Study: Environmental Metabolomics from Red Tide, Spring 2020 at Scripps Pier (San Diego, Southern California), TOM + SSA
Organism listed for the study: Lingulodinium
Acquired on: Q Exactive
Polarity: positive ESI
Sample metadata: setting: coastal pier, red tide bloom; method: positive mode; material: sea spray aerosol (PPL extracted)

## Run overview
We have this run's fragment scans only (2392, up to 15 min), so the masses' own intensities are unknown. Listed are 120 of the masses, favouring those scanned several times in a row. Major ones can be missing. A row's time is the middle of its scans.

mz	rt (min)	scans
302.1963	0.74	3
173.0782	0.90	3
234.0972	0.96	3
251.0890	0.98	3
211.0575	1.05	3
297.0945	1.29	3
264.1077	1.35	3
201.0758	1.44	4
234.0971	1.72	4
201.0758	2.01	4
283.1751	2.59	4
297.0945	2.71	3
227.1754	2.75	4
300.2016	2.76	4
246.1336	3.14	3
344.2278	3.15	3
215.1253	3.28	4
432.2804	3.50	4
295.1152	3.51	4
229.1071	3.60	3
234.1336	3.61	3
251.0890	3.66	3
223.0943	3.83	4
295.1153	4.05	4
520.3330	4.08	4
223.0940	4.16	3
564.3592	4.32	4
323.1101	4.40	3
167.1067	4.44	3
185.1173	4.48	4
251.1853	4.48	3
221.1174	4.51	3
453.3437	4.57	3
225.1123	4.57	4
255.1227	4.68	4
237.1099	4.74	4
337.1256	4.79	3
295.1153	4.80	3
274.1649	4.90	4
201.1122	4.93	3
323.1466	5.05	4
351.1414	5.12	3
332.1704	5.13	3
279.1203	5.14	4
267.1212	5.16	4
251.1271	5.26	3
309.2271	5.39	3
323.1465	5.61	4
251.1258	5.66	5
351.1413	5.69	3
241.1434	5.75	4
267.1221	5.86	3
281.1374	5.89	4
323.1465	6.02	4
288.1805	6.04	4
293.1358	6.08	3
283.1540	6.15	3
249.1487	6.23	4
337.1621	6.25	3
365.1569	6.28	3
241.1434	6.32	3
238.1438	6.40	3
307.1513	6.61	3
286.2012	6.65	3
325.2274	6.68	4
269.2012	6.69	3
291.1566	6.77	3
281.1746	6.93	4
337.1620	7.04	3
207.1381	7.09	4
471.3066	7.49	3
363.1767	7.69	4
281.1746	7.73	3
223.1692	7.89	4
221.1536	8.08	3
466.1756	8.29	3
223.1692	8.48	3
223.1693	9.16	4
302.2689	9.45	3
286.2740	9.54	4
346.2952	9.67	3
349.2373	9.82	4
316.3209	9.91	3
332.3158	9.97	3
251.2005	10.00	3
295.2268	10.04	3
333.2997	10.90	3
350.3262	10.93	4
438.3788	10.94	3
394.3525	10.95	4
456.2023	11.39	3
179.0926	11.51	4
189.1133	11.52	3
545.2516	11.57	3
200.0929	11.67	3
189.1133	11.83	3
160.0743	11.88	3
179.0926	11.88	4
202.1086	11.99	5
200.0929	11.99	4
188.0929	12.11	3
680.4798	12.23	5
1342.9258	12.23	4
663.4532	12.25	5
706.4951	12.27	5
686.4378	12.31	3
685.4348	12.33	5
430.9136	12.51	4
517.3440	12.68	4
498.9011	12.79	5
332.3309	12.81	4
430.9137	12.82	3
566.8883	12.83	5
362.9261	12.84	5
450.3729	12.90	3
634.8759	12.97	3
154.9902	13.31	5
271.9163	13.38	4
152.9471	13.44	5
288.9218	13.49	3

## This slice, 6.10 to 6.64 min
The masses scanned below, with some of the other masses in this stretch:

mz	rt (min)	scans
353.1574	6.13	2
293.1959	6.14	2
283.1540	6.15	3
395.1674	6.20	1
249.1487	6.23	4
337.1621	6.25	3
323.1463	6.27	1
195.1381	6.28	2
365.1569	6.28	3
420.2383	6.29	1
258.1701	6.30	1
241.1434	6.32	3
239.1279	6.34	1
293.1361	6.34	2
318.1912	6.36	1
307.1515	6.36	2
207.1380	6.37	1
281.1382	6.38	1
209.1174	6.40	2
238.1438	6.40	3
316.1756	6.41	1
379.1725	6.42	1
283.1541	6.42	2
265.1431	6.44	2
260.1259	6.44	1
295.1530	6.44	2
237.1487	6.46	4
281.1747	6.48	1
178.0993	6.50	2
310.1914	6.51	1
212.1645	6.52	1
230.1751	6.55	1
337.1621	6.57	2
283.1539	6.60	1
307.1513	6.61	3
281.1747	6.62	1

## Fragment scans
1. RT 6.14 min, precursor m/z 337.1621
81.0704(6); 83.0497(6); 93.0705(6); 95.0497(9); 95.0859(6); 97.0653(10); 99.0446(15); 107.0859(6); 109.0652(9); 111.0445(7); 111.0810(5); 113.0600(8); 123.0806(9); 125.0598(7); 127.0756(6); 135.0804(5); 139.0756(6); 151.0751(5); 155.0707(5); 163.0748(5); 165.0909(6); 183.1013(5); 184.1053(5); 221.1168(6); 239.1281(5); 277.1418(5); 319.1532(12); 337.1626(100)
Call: Tentative composition C16H26NaO6+. (p = 0.61).
Peak formulas, by exact mass: m/z 337.1626 precursor | m/z 319.1532 C16H24NaO5+ (loss of H2O) | m/z 277.1418 C14H22NaO4+ (loss of C2H4O2) | m/z 239.1281 C13H19O4+ (loss of C3H7NaO2) | m/z 183.1013 C10H15O3+ | m/z 165.0909 C10H13O2+ | m/z 155.0707 C8H11O3+ | m/z 151.0751 C9H11O2+ | m/z 139.0756 C8H11O2+ | m/z 127.0756 C7H11O2+ | m/z 125.0598 C7H9O2+ | m/z 113.0600 C6H9O2+ | m/z 111.0810 C7H11O+ | m/z 111.0445 C6H7O2+ | m/z 109.0652 C7H9O+ | m/z 107.0859 C8H11+ | m/z 99.0446 C5H7O2+ | m/z 97.0653 C6H9O+ | m/z 95.0859 C7H11+ | m/z 95.0497 C6H7O+ | m/z 93.0705 C7H9+ | m/z 83.0497 C5H7O+ | m/z 81.0704 C6H9+

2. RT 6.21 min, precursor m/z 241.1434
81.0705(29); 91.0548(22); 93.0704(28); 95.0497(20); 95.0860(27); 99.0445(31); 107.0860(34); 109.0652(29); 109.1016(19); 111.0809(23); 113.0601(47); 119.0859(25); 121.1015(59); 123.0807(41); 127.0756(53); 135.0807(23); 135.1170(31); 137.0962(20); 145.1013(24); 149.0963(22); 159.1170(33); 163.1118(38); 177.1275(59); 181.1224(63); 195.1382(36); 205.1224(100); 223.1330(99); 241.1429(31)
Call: Composition C13H21O4+; not identified further. (p = 1.00).
Peak formulas, by exact mass: m/z 241.1429 precursor | m/z 223.1330 C13H19O3+ (loss of H2O) | m/z 205.1224 C13H17O2+ (loss of 2 H2O) | m/z 195.1382 C12H19O2+ (loss of CH2O2) | m/z 181.1224 C11H17O2+ (loss of C2H4O2) | m/z 177.1275 C12H17O+ (loss of CH2O2 + H2O) | m/z 163.1118 C11H15O+ (loss of C2H6O3) | m/z 159.1170 C12H15+ | m/z 149.0963 C10H13O+ (loss of C3H8O3) | m/z 145.1013 C11H13+ | m/z 137.0962 C9H13O+ | m/z 135.1170 C10H15+ | m/z 127.0756 C7H11O2+ | m/z 119.0859 C9H11+ | m/z 113.0601 C6H9O2+ | m/z 111.0809 C7H11O+ | m/z 109.1016 C8H13+ | m/z 109.0652 C7H9O+ | m/z 107.0860 C8H11+ | m/z 99.0445 C5H7O2+ | m/z 95.0860 C7H11+ | m/z 95.0497 C6H7O+ | m/z 93.0704 C7H9+ | m/z 91.0548 C7H7+ | m/z 81.0705 C6H9+

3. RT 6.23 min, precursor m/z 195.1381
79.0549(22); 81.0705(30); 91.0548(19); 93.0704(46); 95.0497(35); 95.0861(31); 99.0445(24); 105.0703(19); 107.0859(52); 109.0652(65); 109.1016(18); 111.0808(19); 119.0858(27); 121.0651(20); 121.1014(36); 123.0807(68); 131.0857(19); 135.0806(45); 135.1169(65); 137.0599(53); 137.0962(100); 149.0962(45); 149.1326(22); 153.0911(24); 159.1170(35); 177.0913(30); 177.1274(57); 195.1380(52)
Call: Composition C12H19O2+; not identified further. (p = 1.00).
Peak formulas, by exact mass: m/z 195.1380 precursor | m/z 177.1274 C12H17O+ (loss of H2O) | m/z 159.1170 C12H15+ (loss of 2 H2O) | m/z 153.0911 C9H13O2+ (loss of C3H6) | m/z 149.1326 C11H17+ (loss of CH2O2) | m/z 149.0962 C10H13O+ (loss of C2H6O) | m/z 137.0962 C9H13O+ (loss of C3H6O) | m/z 137.0599 C8H9O2+ (loss of C4H10) | m/z 135.1169 C10H15+ (loss of C2H4O2) | m/z 131.0857 C10H11+ | m/z 121.0651 C8H9O+ (loss of C4H10O) | m/z 119.0858 C9H11+ (loss of C3H8O2) | m/z 111.0808 C7H11O+ (loss of C5H8O) | m/z 109.1016 C8H13+ (loss of C4H6O2) | m/z 109.0652 C7H9O+ (loss of C5H10O) | m/z 107.0859 C8H11+ (loss of C4H8O2) | m/z 105.0703 C8H9+ (loss of C4H10O2) | m/z 99.0445 C5H7O2+ (loss of C7H12) | m/z 95.0861 C7H11+ | m/z 95.0497 C6H7O+ | m/z 93.0704 C7H9+ | m/z 91.0548 C7H7+ | m/z 81.0705 C6H9+ | m/z 79.0549 C6H7+

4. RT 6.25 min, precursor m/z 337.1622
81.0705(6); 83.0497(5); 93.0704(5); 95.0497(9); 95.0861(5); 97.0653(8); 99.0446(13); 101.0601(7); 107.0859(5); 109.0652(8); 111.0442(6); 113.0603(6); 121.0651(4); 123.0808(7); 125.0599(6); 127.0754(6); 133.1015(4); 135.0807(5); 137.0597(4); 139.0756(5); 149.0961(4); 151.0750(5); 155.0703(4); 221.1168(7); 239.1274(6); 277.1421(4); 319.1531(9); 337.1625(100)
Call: Tentative composition C16H26NaO6+. (p = 0.61).
Peak formulas, by exact mass: m/z 337.1625 precursor | m/z 319.1531 C16H24NaO5+ (loss of H2O) | m/z 277.1421 C14H22NaO4+ (loss of C2H4O2) | m/z 155.0703 C8H11O3+ | m/z 151.0750 C9H11O2+ | m/z 149.0961 C10H13O+ | m/z 139.0756 C8H11O2+ | m/z 137.0597 C8H9O2+ | m/z 133.1015 C10H13+ | m/z 127.0754 C7H11O2+ | m/z 125.0599 C7H9O2+ | m/z 121.0651 C8H9O+ | m/z 113.0603 C6H9O2+ | m/z 111.0442 C6H7O2+ | m/z 109.0652 C7H9O+ | m/z 107.0859 C8H11+ | m/z 101.0601 C5H9O2+ | m/z 99.0446 C5H7O2+ | m/z 97.0653 C6H9O+ | m/z 95.0861 C7H11+ | m/z 95.0497 C6H7O+ | m/z 93.0704 C7H9+ | m/z 83.0497 C5H7O+ | m/z 81.0705 C6H9+

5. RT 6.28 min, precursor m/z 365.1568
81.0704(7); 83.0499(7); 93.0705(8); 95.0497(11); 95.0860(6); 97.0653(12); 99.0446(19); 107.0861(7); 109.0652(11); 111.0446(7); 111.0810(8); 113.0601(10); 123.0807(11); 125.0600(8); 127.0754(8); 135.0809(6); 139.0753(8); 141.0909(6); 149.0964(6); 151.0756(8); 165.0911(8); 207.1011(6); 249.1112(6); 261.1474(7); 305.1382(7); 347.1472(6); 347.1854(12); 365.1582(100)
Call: Ion C17H26NaO7+, likely [M+Na]+ of C17H26O7; structure open. (p = 0.81).
Peak formulas, by exact mass: m/z 365.1582 precursor | m/z 347.1472 C17H24NaO6+ (loss of H2O) | m/z 305.1382 C15H22NaO5+ (loss of C2H4O2) | m/z 261.1474 C14H22NaO3+ | m/z 249.1112 C12H18NaO4+ | m/z 165.0911 C10H13O2+ | m/z 151.0756 C9H11O2+ | m/z 149.0964 C10H13O+ | m/z 141.0909 C8H13O2+ | m/z 139.0753 C8H11O2+ | m/z 127.0754 C7H11O2+ | m/z 125.0600 C7H9O2+ | m/z 113.0601 C6H9O2+ | m/z 111.0810 C7H11O+ | m/z 111.0446 C6H7O2+ | m/z 109.0652 C7H9O+ | m/z 107.0861 C8H11+ | m/z 99.0446 C5H7O2+ | m/z 97.0653 C6H9O+ | m/z 95.0860 C7H11+ | m/z 95.0497 C6H7O+ | m/z 93.0705 C7H9+ | m/z 83.0499 C5H7O+ | m/z 81.0704 C6H9+

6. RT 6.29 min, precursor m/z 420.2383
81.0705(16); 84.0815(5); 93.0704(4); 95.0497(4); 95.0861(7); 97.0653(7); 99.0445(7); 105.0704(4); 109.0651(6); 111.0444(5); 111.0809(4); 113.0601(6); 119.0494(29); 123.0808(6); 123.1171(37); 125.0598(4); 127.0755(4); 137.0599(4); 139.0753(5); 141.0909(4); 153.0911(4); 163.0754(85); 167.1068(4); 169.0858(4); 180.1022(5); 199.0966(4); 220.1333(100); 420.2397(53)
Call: Ion C23H34NO6+, likely [M+H]+ of C23H33NO6; structure open. (p = 0.88). Likely class: Benzene and substituted derivatives.
Peak formulas, by exact mass: m/z 420.2397 precursor | m/z 220.1333 C13H18NO2+ | m/z 199.0966 C10H15O4+ | m/z 180.1022 C10H14NO2+ | m/z 163.0754 C10H11O2+ | m/z 139.0753 C8H11O2+ | m/z 127.0755 C7H11O2+ | m/z 125.0598 C7H9O2+ | m/z 123.1171 C9H15+ | m/z 119.0494 C8H7O+ | m/z 113.0601 C6H9O2+ | m/z 111.0809 C7H11O+ | m/z 111.0444 C6H7O2+ | m/z 109.0651 C7H9O+ | m/z 99.0445 C5H7O2+ | m/z 97.0653 C6H9O+ | m/z 95.0861 C7H11+ | m/z 95.0497 C6H7O+ | m/z 93.0704 C7H9+ | m/z 84.0815 C5H10N+ | m/z 81.0705 C6H9+
Possible structures for C23H33NO6 [M+H]+ (probability): Cc1ccc(C(=O)OCCN2C(C)(C)CC(OC(=O)CCC(=O)O)CC2(C)C)cc1 (in silico), p=16% | something else, p=84%

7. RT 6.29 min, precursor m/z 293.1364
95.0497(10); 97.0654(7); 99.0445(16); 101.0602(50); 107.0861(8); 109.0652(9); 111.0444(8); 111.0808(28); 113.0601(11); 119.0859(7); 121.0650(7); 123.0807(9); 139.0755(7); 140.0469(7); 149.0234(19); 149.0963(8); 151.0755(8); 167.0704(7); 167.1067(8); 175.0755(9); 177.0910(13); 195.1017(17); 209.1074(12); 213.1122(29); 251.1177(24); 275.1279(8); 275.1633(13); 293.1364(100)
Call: Tentative composition C14H22NaO5+. This scan alone may not settle the call. (p = 0.73).
Peak formulas, by exact mass: m/z 293.1364 precursor | m/z 213.1122 C11H17O4+ (loss of C3H5NaO) | m/z 195.1017 C11H15O3+ (loss of C3H7NaO2) | m/z 177.0910 C11H13O2+ | m/z 175.0755 C11H11O2+ | m/z 167.1067 C10H15O2+ | m/z 167.0704 C9H11O3+ | m/z 151.0755 C9H11O2+ | m/z 149.0963 C10H13O+ | m/z 149.0234 C8H5O3+ | m/z 140.0469 C7H8O3+• | m/z 139.0755 C8H11O2+ | m/z 121.0650 C8H9O+ | m/z 119.0859 C9H11+ | m/z 113.0601 C6H9O2+ | m/z 111.0808 C7H11O+ | m/z 111.0444 C6H7O2+ | m/z 109.0652 C7H9O+ | m/z 107.0861 C8H11+ | m/z 101.0602 C5H9O2+ | m/z 99.0445 C5H7O2+ | m/z 97.0654 C6H9O+ | m/z 95.0497 C6H7O+

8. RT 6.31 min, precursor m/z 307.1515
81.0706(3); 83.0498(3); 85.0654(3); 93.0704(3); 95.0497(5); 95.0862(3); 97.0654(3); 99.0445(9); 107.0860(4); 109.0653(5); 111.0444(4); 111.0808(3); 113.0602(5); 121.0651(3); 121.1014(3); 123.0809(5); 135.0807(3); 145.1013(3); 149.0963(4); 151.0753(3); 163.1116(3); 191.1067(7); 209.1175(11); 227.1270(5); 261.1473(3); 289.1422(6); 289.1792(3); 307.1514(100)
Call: Ion C15H24NaO5+, likely [M+Na]+ of C15H24O5; structure open. (p = 0.82).
Peak formulas, by exact mass: m/z 307.1514 precursor | m/z 289.1422 C15H22NaO4+ (loss of H2O) | m/z 261.1473 C14H22NaO3+ (loss of CH2O2) | m/z 227.1270 C10H20NaO4+ (loss of C5H4O) | m/z 209.1175 C12H17O3+ (loss of C3H7NaO2) | m/z 191.1067 C12H15O2+ | m/z 163.1116 C11H15O+ | m/z 151.0753 C9H11O2+ | m/z 149.0963 C10H13O+ | m/z 145.1013 C11H13+ | m/z 121.0651 C8H9O+ | m/z 113.0602 C6H9O2+ | m/z 111.0808 C7H11O+ | m/z 111.0444 C6H7O2+ | m/z 109.0653 C7H9O+ | m/z 107.0860 C8H11+ | m/z 99.0445 C5H7O2+ | m/z 97.0654 C6H9O+ | m/z 95.0862 C7H11+ | m/z 95.0497 C6H7O+ | m/z 93.0704 C7H9+ | m/z 85.0654 C5H9O+ | m/z 83.0498 C5H7O+ | m/z 81.0706 C6H9+

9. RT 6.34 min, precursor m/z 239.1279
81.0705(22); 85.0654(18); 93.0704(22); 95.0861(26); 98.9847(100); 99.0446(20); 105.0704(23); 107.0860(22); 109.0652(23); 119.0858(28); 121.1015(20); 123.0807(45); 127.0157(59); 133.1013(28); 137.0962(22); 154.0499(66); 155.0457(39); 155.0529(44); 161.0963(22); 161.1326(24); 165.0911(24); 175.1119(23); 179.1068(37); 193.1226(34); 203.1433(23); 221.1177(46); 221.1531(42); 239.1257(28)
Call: Composition C13H19O4+; not identified further. (p = 0.99).
Peak formulas, by exact mass: m/z 239.1257 precursor | m/z 221.1177 C13H17O3+ (loss of H2O) | m/z 193.1226 C12H17O2+ (loss of CH2O2) | m/z 179.1068 C11H15O2+ (loss of C2H4O2) | m/z 175.1119 C12H15O+ (loss of CH2O2 + H2O) | m/z 165.0911 C10H13O2+ (loss of C3H6O2) | m/z 161.1326 C12H17+ (loss of CH2O4) | m/z 161.0963 C11H13O+ (loss of C2H6O3) | m/z 137.0962 C9H13O+ | m/z 133.1013 C10H13+ | m/z 119.0858 C9H11+ | m/z 109.0652 C7H9O+ | m/z 107.0860 C8H11+ | m/z 105.0704 C8H9+ | m/z 99.0446 C5H7O2+ | m/z 95.0861 C7H11+ | m/z 93.0704 C7H9+ | m/z 85.0654 C5H9O+ | m/z 81.0705 C6H9+

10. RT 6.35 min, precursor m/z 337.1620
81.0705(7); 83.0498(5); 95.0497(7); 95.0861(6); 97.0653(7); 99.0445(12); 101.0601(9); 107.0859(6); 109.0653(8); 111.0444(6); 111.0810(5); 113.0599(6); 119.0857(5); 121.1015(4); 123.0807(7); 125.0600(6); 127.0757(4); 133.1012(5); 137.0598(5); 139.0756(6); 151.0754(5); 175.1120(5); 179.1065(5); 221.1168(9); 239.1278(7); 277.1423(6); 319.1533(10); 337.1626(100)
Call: Tentative composition C16H26NaO6+. (p = 0.61).
Peak formulas, by exact mass: m/z 337.1626 precursor | m/z 319.1533 C16H24NaO5+ (loss of H2O) | m/z 277.1423 C14H22NaO4+ (loss of C2H4O2) | m/z 239.1278 C13H19O4+ (loss of C3H7NaO2) | m/z 179.1065 C11H15O2+ | m/z 175.1120 C12H15O+ | m/z 151.0754 C9H11O2+ | m/z 139.0756 C8H11O2+ | m/z 137.0598 C8H9O2+ | m/z 133.1012 C10H13+ | m/z 127.0757 C7H11O2+ | m/z 125.0600 C7H9O2+ | m/z 119.0857 C9H11+ | m/z 113.0599 C6H9O2+ | m/z 111.0810 C7H11O+ | m/z 111.0444 C6H7O2+ | m/z 109.0653 C7H9O+ | m/z 107.0859 C8H11+ | m/z 101.0601 C5H9O2+ | m/z 99.0445 C5H7O2+ | m/z 97.0653 C6H9O+ | m/z 95.0861 C7H11+ | m/z 95.0497 C6H7O+ | m/z 83.0498 C5H7O+ | m/z 81.0705 C6H9+

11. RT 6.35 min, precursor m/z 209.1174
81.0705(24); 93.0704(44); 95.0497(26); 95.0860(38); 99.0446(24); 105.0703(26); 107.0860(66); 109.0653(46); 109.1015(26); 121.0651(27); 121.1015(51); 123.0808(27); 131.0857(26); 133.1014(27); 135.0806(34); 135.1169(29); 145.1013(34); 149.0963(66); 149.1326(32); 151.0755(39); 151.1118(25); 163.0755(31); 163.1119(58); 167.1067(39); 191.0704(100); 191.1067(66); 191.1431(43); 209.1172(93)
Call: Composition C12H17O3+; not identified further. (p = 0.99).
Peak formulas, by exact mass: m/z 209.1172 precursor | m/z 191.1067 C12H15O2+ (loss of H2O) | m/z 167.1067 C10H15O2+ (loss of C2H2O) | m/z 163.1119 C11H15O+ (loss of CH2O2) | m/z 163.0755 C10H11O2+ (loss of C2H6O) | m/z 151.1118 C10H15O+ (loss of C2H2O2) | m/z 151.0755 C9H11O2+ (loss of C3H6O) | m/z 149.0963 C10H13O+ (loss of C2H4O2) | m/z 145.1013 C11H13+ (loss of CH2O2 + H2O) | m/z 135.1169 C10H15+ (loss of C2H2O3) | m/z 133.1014 C10H13+ (loss of C2H4O3) | m/z 131.0857 C10H11+ (loss of C2H6O3) | m/z 121.0651 C8H9O+ (loss of C4H8O2) | m/z 109.1015 C8H13+ | m/z 109.0653 C7H9O+ | m/z 107.0860 C8H11+ | m/z 105.0703 C8H9+ | m/z 99.0446 C5H7O2+ | m/z 95.0860 C7H11+ | m/z 95.0497 C6H7O+ | m/z 93.0704 C7H9+ | m/z 81.0705 C6H9+

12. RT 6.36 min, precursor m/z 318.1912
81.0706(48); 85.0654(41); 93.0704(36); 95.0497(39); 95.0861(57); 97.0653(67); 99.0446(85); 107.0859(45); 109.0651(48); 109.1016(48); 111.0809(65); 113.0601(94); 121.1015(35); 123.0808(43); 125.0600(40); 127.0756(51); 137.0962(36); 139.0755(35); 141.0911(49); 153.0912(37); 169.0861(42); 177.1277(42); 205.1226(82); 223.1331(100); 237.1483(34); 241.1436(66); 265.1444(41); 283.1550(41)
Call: Tentative composition C15H28NO6+. (p = 0.90).
Peak formulas, by exact mass: m/z 283.1550 C15H23O5+ (loss of H2O + NH3) | m/z 265.1444 C15H21O4+ (loss of 2 H2O + NH3) | m/z 241.1436 C13H21O4+ (loss of C2H7NO2) | m/z 223.1331 C13H19O3+ | m/z 205.1226 C13H17O2+ | m/z 177.1277 C12H17O+ | m/z 169.0861 C9H13O3+ | m/z 153.0912 C9H13O2+ | m/z 141.0911 C8H13O2+ | m/z 139.0755 C8H11O2+ | m/z 137.0962 C9H13O+ | m/z 127.0756 C7H11O2+ | m/z 125.0600 C7H9O2+ | m/z 113.0601 C6H9O2+ | m/z 111.0809 C7H11O+ | m/z 109.1016 C8H13+ | m/z 109.0651 C7H9O+ | m/z 107.0859 C8H11+ | m/z 99.0446 C5H7O2+ | m/z 97.0653 C6H9O+ | m/z 95.0861 C7H11+ | m/z 95.0497 C6H7O+ | m/z 93.0704 C7H9+ | m/z 85.0654 C5H9O+ | m/z 81.0706 C6H9+

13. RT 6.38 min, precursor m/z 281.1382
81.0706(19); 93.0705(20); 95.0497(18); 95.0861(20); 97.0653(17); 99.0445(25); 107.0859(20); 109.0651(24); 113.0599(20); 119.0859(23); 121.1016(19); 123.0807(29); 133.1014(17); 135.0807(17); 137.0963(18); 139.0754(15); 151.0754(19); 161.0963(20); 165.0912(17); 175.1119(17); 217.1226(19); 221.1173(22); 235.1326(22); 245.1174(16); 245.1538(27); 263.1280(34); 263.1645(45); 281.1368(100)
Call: Neutral losses: H2O to 263.1280, CH2O2 to 235.1326, C2H4O2 to 221.1173, C6H10O5 to 119.0859. By mass alone: 137.0963 C9H13O+, 133.1014 C10H13+, 119.0859 C9H11+, 113.0599 C6H9O2+, 109.0651 C7H9O+, 107.0859 C8H11+, 99.0445 C5H7O2+, 97.0653 C6H9O+, 95.0861 C7H11+, 95.0497 C6H7O+, 93.0705 C7H9+, 81.0706 C6H9+.

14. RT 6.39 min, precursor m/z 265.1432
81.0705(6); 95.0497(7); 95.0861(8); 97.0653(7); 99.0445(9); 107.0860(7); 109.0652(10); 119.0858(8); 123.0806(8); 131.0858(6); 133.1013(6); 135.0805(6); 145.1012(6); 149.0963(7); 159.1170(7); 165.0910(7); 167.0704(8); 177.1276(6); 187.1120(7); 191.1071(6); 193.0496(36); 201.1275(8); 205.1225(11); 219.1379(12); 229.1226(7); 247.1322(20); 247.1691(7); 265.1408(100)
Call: Neutral losses: CH2O2 to 219.1379, C2H4O2 to 205.1225, CH2O2 + H2O to 201.1275, C6H10O4 to 119.0858. By mass alone: 159.1170 C12H15+, 149.0963 C10H13O+, 145.1012 C11H13+, 133.1013 C10H13+, 131.0858 C10H11+, 119.0858 C9H11+, 109.0652 C7H9O+, 107.0860 C8H11+, 99.0445 C5H7O2+, 97.0653 C6H9O+, 95.0861 C7H11+, 95.0497 C6H7O+, 81.0705 C6H9+.

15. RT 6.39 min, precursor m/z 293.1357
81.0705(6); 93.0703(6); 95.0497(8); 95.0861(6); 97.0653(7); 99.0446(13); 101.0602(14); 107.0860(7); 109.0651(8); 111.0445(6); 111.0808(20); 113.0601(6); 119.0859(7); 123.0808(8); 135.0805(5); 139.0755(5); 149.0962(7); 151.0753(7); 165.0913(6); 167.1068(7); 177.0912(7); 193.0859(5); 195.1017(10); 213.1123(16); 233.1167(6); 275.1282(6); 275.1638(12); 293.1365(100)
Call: Ion C14H22NaO5+, likely [M+Na]+ of C14H22O5; structure open. This scan alone may not settle the call. (p = 0.72).
Peak formulas, by exact mass: m/z 293.1365 precursor | m/z 213.1123 C11H17O4+ (loss of C3H5NaO) | m/z 195.1017 C11H15O3+ (loss of C3H7NaO2) | m/z 193.0859 C11H13O3+ | m/z 177.0912 C11H13O2+ | m/z 167.1068 C10H15O2+ | m/z 165.0913 C10H13O2+ | m/z 151.0753 C9H11O2+ | m/z 149.0962 C10H13O+ | m/z 139.0755 C8H11O2+ | m/z 119.0859 C9H11+ | m/z 113.0601 C6H9O2+ | m/z 111.0808 C7H11O+ | m/z 111.0445 C6H7O2+ | m/z 109.0651 C7H9O+ | m/z 107.0860 C8H11+ | m/z 101.0602 C5H9O2+ | m/z 99.0446 C5H7O2+ | m/z 97.0653 C6H9O+ | m/z 95.0861 C7H11+ | m/z 95.0497 C6H7O+ | m/z 93.0703 C7H9+ | m/z 81.0705 C6H9+

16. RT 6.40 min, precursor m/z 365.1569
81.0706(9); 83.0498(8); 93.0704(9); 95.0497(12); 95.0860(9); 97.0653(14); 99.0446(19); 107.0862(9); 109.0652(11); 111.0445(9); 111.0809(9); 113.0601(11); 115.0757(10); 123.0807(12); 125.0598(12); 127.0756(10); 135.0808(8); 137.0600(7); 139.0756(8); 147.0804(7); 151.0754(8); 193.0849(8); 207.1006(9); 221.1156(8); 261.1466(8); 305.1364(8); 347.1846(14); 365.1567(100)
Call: Ion C17H26NaO7+, likely [M+Na]+ of C17H26O7; structure open. (p = 0.80).
Peak formulas, by exact mass: m/z 365.1567 precursor | m/z 305.1364 C15H22NaO5+ (loss of C2H4O2) | m/z 261.1466 C14H22NaO3+ | m/z 221.1156 C11H18NaO3+ | m/z 207.1006 C10H16NaO3+ | m/z 193.0849 C9H14NaO3+ | m/z 151.0754 C9H11O2+ | m/z 147.0804 C10H11O+ | m/z 139.0756 C8H11O2+ | m/z 137.0600 C8H9O2+ | m/z 127.0756 C7H11O2+ | m/z 125.0598 C7H9O2+ | m/z 115.0757 C6H11O2+ | m/z 113.0601 C6H9O2+ | m/z 111.0809 C7H11O+ | m/z 111.0445 C6H7O2+ | m/z 109.0652 C7H9O+ | m/z 107.0862 C8H11+ | m/z 99.0446 C5H7O2+ | m/z 97.0653 C6H9O+ | m/z 95.0860 C7H11+ | m/z 95.0497 C6H7O+ | m/z 93.0704 C7H9+ | m/z 83.0498 C5H7O+ | m/z 81.0706 C6H9+

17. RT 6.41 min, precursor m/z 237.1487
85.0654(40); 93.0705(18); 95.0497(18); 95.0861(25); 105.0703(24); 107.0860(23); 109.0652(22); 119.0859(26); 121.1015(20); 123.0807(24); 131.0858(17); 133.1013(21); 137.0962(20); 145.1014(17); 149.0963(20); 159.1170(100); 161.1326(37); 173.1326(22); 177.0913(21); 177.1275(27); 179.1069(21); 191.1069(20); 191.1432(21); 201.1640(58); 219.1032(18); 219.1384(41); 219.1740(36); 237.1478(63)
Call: Neutral losses: H2O to 219.1384, CH2O2 to 191.1432, C2H4O2 to 177.1275, CH2O2 + H2O to 173.1326. By mass alone: 173.1326 C13H17+, 161.1326 C12H17+, 159.1170 C12H15+, 149.0963 C10H13O+, 145.1014 C11H13+, 137.0962 C9H13O+, 133.1013 C10H13+, 131.0858 C10H11+, 119.0859 C9H11+, 109.0652 C7H9O+, 107.0860 C8H11+, 105.0703 C8H9+, 95.0861 C7H11+, 95.0497 C6H7O+, 93.0705 C7H9+, 85.0654 C5H9O+.

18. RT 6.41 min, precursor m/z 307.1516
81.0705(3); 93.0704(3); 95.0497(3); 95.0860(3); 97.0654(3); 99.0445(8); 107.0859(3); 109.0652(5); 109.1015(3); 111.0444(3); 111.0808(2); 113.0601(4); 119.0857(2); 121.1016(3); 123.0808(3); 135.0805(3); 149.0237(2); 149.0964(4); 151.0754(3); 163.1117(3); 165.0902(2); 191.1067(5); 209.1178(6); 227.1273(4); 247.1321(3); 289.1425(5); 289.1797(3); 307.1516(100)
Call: Ion C15H24NaO5+, likely [M+Na]+ of C15H24O5; structure open. (p = 0.81).
Peak formulas, by exact mass: m/z 307.1516 precursor | m/z 289.1425 C15H22NaO4+ (loss of H2O) | m/z 247.1321 C13H20NaO3+ (loss of C2H4O2) | m/z 209.1178 C12H17O3+ (loss of C3H7NaO2) | m/z 191.1067 C12H15O2+ | m/z 163.1117 C11H15O+ | m/z 151.0754 C9H11O2+ | m/z 149.0964 C10H13O+ | m/z 149.0237 C8H5O3+ | m/z 119.0857 C9H11+ | m/z 113.0601 C6H9O2+ | m/z 111.0808 C7H11O+ | m/z 111.0444 C6H7O2+ | m/z 109.1015 C8H13+ | m/z 109.0652 C7H9O+ | m/z 107.0859 C8H11+ | m/z 99.0445 C5H7O2+ | m/z 97.0654 C6H9O+ | m/z 95.0860 C7H11+ | m/z 95.0497 C6H7O+ | m/z 93.0704 C7H9+ | m/z 81.0705 C6H9+

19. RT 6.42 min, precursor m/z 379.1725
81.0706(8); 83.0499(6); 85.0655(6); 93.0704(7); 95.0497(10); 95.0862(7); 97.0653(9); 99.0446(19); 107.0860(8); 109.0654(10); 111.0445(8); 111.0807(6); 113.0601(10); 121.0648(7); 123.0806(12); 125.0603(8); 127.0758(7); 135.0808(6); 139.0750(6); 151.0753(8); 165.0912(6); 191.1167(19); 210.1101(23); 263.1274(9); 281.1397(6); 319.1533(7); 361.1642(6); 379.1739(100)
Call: Tentative composition C18H28NaO7+. Another ion of the same compound would help confirm this. (p = 0.55).
Peak formulas, by exact mass: m/z 379.1739 precursor | m/z 361.1642 C18H26NaO6+ (loss of H2O) | m/z 319.1533 C16H24NaO5+ (loss of C2H4O2) | m/z 281.1397 C15H21O5+ (loss of C3H7NaO2) | m/z 165.0912 C10H13O2+ | m/z 151.0753 C9H11O2+ | m/z 139.0750 C8H11O2+ | m/z 127.0758 C7H11O2+ | m/z 125.0603 C7H9O2+ | m/z 121.0648 C8H9O+ | m/z 113.0601 C6H9O2+ | m/z 111.0807 C7H11O+ | m/z 111.0445 C6H7O2+ | m/z 109.0654 C7H9O+ | m/z 107.0860 C8H11+ | m/z 99.0446 C5H7O2+ | m/z 97.0653 C6H9O+ | m/z 95.0862 C7H11+ | m/z 95.0497 C6H7O+ | m/z 93.0704 C7H9+ | m/z 85.0655 C5H9O+ | m/z 83.0499 C5H7O+ | m/z 81.0706 C6H9+

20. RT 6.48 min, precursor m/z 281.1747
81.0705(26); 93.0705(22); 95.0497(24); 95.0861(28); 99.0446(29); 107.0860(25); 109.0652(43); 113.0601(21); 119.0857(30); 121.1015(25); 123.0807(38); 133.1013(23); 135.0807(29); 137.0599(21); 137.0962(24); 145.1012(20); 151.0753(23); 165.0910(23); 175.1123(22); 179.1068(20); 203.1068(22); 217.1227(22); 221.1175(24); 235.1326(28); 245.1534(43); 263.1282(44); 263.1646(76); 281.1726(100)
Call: Neutral losses: H2O to 263.1646, 2 H2O to 245.1534, C2H6O to 235.1326. By mass alone: 145.1012 C11H13+, 137.0962 C9H13O+, 133.1013 C10H13+, 119.0857 C9H11+, 113.0601 C6H9O2+, 109.0652 C7H9O+, 107.0860 C8H11+, 99.0446 C5H7O2+, 95.0861 C7H11+, 95.0497 C6H7O+, 93.0705 C7H9+, 81.0705 C6H9+.

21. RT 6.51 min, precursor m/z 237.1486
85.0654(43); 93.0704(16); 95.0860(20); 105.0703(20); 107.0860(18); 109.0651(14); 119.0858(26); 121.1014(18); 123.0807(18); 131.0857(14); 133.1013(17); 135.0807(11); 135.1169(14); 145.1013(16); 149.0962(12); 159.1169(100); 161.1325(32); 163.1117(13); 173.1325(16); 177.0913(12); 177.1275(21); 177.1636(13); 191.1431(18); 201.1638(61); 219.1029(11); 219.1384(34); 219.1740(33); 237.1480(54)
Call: Ion C14H21O3+, likely [M+H]+ of C14H20O3; structure open. (p = 0.87).
Peak formulas, by exact mass: m/z 237.1480 precursor | m/z 219.1384 C14H19O2+ (loss of H2O) | m/z 191.1431 C13H19O+ (loss of CH2O2) | m/z 177.1275 C12H17O+ (loss of C2H4O2) | m/z 177.0913 C11H13O2+ (loss of C3H8O) | m/z 173.1325 C13H17+ (loss of CH2O2 + H2O) | m/z 163.1117 C11H15O+ (loss of C3H6O2) | m/z 161.1325 C12H17+ (loss of C2H4O3) | m/z 159.1169 C12H15+ (loss of C2H6O3) | m/z 149.0962 C10H13O+ (loss of C4H8O2) | m/z 145.1013 C11H13+ (loss of C3H8O3) | m/z 135.1169 C10H15+ | m/z 133.1013 C10H13+ | m/z 131.0857 C10H11+ | m/z 119.0858 C9H11+ | m/z 109.0651 C7H9O+ | m/z 107.0860 C8H11+ | m/z 105.0703 C8H9+ | m/z 95.0860 C7H11+ | m/z 93.0704 C7H9+ | m/z 85.0654 C5H9O+

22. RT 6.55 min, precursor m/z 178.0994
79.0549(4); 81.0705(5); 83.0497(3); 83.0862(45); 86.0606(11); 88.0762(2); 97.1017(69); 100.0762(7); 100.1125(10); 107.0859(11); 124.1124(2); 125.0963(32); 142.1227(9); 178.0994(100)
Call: Tentatively 8-chlorooctanamide, NC(=O)CCCCCCCCl (C8H16ClNO, [M+H]+). (p = 0.64). Likely class: Fatty Acyls.
Peak formulas, by exact mass: m/z 178.0994 precursor | m/z 142.1227 C8H16NO+ (loss of HCl) | m/z 100.1125 C6H14N+ (loss of C2H3ClO) | m/z 100.0762 C5H10NO+ (loss of C3H7Cl) | m/z 97.1017 C7H13+ (loss of CH4ClNO) | m/z 86.0606 C4H8NO+ (loss of C4H9Cl) | m/z 83.0862 C6H11+ (loss of C2H6ClNO) | m/z 81.0705 C6H9+ | m/z 79.0549 C6H7+
Possible structures for C8H16ClNO [M+H]+ (probability): 8-chlorooctanamide, NC(=O)CCCCCCCCl, p=64% | something else, p=36%

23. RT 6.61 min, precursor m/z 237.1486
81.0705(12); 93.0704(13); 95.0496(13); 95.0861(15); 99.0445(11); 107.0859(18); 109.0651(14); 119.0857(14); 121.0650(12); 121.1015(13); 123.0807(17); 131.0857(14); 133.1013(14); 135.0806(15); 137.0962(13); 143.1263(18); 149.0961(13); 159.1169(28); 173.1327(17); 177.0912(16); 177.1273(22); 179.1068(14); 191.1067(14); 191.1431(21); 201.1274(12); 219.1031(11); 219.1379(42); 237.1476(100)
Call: Neutral losses: H2O to 219.1379, CH2O2 to 191.1431, C2H4O2 to 177.1273, CH2O2 + H2O to 173.1327. By mass alone: 173.1327 C13H17+, 159.1169 C12H15+, 137.0962 C9H13O+, 133.1013 C10H13+, 131.0857 C10H11+, 121.0650 C8H9O+, 119.0857 C9H11+, 109.0651 C7H9O+, 107.0859 C8H11+, 99.0445 C5H7O2+, 95.0861 C7H11+, 95.0496 C6H7O+, 93.0704 C7H9+, 81.0705 C6H9+.

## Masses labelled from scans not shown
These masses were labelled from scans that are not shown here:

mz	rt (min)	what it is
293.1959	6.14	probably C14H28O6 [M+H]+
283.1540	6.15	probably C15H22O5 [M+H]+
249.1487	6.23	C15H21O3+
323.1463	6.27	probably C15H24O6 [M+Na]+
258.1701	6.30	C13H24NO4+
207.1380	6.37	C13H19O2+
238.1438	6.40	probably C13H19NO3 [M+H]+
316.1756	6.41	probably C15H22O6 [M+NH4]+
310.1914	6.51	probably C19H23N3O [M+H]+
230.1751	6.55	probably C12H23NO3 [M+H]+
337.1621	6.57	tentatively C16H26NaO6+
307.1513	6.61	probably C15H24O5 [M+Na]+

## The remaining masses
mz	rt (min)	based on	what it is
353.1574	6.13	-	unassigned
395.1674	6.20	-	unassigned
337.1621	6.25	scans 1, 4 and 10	tentatively C16H26NaO6+
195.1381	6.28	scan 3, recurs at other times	C12H19O2+ (perhaps background, or a peak's tail)
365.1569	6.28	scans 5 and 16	probably C17H26O7 [M+Na]+
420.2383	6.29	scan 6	probably C23H33NO6 [M+H]+
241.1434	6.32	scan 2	C13H21O4+
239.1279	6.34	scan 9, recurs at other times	C13H19O4+ (perhaps background, or a peak's tail)
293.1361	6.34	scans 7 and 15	probably C14H22O5 [M+Na]+
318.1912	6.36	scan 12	tentatively C15H28NO6+
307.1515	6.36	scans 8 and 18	probably C15H24O5 [M+Na]+
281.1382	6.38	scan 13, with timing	probably [M+H-H2O]+ of the molecule that gives 316.1756 (C15H22O6)
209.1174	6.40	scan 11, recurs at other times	C12H17O3+ (perhaps background, or a peak's tail)
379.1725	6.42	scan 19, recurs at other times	tentatively C18H28NaO7+ (perhaps background, or a peak's tail)
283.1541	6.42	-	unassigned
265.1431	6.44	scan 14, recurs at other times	unassigned (perhaps background, or a peak's tail)
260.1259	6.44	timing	probably [M+Na]+ of the molecule that gives 238.1438 (C13H19NO3)
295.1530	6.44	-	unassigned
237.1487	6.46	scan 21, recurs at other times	probably C14H20O3 [M+H]+ (perhaps background, or a peak's tail)
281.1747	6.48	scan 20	unassigned
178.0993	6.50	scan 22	tentatively 8-chlorooctanamide, C8H16ClNO [M+H]+
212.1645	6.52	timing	probably [M+H-H2O]+ of the molecule that gives 230.1751 (C12H23NO3)
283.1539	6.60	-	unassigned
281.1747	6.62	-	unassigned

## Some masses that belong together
- At 6.40 min, 2 masses probably come from one molecule, C13H19NO3: 238.1438 [M+H]+ and 260.1259 [M+Na]+.
- At 6.41 min, 2 masses probably come from one molecule, C15H22O6: 316.1756 [M+NH4]+ and 281.1382 [M+H-H2O]+.
- At 6.55 min, 2 masses probably come from one molecule, C12H23NO3: 230.1751 [M+H]+ and 212.1645 [M+H-H2O]+.